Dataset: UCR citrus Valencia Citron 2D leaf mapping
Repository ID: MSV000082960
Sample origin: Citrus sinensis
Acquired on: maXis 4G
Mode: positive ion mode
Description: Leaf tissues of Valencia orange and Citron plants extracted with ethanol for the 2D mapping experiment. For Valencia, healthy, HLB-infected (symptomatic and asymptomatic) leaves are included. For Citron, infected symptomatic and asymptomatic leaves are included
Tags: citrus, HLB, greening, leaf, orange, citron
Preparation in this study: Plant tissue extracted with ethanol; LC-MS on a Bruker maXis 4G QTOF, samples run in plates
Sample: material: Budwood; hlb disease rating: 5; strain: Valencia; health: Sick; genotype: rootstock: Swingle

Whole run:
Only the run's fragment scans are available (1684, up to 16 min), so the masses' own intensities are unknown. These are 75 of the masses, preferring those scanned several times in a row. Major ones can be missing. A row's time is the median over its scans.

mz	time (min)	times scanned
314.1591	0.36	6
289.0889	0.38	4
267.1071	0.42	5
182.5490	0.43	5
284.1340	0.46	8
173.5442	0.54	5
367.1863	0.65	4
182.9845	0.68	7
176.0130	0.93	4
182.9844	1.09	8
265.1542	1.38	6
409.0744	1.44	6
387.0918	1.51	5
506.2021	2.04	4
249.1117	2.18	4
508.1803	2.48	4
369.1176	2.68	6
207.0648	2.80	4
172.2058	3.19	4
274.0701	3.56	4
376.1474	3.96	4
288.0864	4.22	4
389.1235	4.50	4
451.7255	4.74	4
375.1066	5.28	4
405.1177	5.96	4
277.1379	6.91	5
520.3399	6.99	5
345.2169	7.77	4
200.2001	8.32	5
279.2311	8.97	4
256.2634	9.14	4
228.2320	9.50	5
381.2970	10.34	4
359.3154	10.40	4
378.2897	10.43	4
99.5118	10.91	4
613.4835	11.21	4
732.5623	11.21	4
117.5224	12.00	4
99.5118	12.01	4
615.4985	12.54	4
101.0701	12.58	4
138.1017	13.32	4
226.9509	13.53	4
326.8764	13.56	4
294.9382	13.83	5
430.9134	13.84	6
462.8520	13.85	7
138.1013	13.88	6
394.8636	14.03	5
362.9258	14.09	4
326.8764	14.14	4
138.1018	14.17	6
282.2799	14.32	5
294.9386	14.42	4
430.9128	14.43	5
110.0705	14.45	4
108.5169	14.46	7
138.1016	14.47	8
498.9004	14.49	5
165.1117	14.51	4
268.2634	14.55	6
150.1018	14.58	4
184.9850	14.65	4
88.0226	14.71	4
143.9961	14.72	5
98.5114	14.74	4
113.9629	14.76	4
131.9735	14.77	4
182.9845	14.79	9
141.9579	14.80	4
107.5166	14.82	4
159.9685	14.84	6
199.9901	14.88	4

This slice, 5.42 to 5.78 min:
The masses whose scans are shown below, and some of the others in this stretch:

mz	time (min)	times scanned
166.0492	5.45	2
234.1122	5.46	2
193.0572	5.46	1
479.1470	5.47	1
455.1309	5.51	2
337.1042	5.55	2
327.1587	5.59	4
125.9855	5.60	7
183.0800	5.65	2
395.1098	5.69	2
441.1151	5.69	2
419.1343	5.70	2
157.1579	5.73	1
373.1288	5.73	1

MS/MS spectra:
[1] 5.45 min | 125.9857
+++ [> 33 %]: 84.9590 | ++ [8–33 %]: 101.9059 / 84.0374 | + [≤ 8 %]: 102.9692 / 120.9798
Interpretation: Probably not a sample metabolite as such: calcium adduct ion, CaC3H4NO2+. This scan alone may not settle the call.

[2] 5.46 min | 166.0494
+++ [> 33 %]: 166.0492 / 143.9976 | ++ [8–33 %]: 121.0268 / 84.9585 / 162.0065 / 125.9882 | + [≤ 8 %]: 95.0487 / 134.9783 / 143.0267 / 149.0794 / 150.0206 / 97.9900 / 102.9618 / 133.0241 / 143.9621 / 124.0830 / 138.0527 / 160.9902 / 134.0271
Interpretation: Tentative composition C8H8NO3+. Much of the strong signal is not assigned to this ion.

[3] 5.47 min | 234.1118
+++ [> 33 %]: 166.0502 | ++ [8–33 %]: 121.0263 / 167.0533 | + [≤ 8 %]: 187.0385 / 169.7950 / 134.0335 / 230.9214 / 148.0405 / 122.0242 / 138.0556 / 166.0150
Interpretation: Tentative composition C13H16NO3+. This scan alone may not settle the call.
Peaks:
  166.0502: C8H8NO3+ loss of C5H8
  148.0405: C8H6NO2+ loss of C5H10O
  138.0556: C7H8NO2+ loss of C6H8O
  122.0242: C6H4NO2+

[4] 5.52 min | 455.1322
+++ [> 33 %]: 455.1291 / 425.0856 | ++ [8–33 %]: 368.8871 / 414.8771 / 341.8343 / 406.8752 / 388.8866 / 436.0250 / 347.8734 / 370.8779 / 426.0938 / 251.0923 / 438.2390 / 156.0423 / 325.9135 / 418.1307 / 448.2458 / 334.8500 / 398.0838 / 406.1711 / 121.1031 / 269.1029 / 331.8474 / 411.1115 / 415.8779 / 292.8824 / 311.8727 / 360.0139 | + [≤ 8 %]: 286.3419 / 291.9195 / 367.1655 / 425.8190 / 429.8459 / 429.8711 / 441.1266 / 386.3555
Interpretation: Tentative composition C22H24NaO9+. This scan alone may not settle the call.

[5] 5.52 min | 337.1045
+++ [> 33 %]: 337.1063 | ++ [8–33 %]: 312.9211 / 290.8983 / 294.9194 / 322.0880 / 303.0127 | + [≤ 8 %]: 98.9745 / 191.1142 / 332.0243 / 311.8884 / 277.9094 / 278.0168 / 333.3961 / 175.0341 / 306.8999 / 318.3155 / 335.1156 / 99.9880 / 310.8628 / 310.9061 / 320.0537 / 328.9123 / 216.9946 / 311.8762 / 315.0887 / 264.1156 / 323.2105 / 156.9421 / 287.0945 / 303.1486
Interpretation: The ion is C18H18NaO5+. Another ion of the same compound would help confirm this.

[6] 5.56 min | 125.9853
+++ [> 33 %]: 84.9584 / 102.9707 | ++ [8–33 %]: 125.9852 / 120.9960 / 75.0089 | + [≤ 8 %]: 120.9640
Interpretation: Probably not a sample metabolite as such: calcium adduct ion, CaC3H4NO2+. This scan alone may not settle the call.

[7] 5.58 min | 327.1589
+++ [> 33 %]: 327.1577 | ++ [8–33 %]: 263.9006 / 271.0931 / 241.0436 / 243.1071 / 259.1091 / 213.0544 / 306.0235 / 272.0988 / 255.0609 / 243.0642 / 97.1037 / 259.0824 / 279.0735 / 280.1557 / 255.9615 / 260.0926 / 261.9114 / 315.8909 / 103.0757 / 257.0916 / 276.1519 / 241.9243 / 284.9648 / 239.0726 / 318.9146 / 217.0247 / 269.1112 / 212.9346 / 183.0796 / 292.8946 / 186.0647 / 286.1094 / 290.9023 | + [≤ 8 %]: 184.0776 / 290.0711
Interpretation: Tentative composition C20H23O4+. Much of the strong signal is not assigned to this ion.

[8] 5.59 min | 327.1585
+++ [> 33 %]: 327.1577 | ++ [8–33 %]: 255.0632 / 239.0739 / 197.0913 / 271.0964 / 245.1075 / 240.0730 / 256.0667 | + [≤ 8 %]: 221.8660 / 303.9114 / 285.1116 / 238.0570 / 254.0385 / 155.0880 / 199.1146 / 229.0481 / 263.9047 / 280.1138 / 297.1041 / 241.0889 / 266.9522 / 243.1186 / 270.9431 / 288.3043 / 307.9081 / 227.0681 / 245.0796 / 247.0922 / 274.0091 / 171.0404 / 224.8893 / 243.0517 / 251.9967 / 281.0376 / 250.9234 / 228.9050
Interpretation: Tentative composition C20H23O4+.

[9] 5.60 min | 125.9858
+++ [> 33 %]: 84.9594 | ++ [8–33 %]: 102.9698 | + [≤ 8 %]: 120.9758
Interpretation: Probably not a sample metabolite as such: calcium adduct ion, CaC3H4NO2+.

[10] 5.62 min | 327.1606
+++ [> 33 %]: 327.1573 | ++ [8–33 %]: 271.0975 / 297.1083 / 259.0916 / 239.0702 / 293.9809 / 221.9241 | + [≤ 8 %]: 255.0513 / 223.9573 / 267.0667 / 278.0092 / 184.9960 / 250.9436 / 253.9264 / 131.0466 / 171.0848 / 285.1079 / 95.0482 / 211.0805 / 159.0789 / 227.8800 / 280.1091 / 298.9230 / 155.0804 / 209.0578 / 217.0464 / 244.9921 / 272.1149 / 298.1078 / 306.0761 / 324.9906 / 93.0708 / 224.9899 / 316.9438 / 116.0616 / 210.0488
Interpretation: Tentative composition C20H23O4+. This scan alone may not settle the call.

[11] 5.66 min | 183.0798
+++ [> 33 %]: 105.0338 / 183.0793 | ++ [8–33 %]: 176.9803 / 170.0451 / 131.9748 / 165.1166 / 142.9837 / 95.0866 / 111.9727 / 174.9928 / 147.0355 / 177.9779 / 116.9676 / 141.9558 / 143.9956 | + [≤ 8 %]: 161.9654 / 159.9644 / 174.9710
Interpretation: [M+H]+ of C13H10O; a weak lead is Benzophenone, O=C(c1ccccc1)c1ccccc1 or something close to it.

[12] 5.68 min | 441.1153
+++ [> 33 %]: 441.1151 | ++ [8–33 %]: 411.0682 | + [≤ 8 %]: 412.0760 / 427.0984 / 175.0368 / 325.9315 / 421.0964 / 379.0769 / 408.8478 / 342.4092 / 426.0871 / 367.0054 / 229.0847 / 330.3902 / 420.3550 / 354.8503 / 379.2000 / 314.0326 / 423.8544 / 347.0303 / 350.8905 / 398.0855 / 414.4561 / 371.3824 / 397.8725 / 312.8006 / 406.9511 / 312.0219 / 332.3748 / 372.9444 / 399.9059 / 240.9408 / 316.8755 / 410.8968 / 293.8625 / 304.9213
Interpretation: Tentative composition C21H22NaO9+.

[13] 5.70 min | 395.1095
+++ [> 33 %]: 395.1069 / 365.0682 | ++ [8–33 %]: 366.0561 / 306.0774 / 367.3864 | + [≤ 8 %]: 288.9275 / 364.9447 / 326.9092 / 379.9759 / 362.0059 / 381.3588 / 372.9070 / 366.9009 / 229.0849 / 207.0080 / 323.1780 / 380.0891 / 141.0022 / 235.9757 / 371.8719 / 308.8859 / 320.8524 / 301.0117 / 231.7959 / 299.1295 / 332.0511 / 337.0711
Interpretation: Tentative composition C20H20NaO7+.

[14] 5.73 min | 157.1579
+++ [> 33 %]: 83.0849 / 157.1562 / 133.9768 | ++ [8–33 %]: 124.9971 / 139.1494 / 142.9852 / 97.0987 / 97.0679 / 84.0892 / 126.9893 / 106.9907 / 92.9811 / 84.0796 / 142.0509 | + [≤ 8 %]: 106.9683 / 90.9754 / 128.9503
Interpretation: [M+H]+ of C10H20O; best candidate, uncertain: Menthol(-), CC1CCC(C(C)C)C(O)C1.

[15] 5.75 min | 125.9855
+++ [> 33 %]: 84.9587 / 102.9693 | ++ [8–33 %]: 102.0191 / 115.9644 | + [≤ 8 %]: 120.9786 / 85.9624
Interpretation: Probably not a sample metabolite as such: calcium adduct ion, CaC3H4NO2+.

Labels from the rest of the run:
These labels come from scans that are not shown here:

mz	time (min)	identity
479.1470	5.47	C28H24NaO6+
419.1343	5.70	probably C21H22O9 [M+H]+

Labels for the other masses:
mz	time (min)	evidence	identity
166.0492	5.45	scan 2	tentatively C8H8NO3+ (the spectrum may be mixed)
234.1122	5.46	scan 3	tentatively C13H16NO3+
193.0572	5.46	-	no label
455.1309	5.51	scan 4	tentatively C22H24NaO9+
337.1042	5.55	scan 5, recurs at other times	probably C18H18NaO5+ (perhaps background, or a peak's tail)
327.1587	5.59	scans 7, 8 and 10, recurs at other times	tentatively C20H23O4+ (the spectrum may be mixed) (perhaps background, or a peak's tail)
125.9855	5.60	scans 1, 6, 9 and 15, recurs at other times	probably a calcium adduct ion (perhaps background, or a peak's tail)
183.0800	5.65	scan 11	tentatively Benzophenone or an isomer, C13H10O [M+H]+, usually a lab contaminant
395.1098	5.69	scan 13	tentatively C20H20NaO7+
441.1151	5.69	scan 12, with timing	probably [M+Na]+ of the molecule that gives 419.1343 (C21H22O9)
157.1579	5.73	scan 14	tentatively Menthol(-), C10H20O [M+H]+
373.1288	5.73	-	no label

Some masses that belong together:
- At 5.70 min, 2 masses probably come from one molecule, C21H22O9: 419.1343 [M+H]+ and 441.1151 [M+Na]+.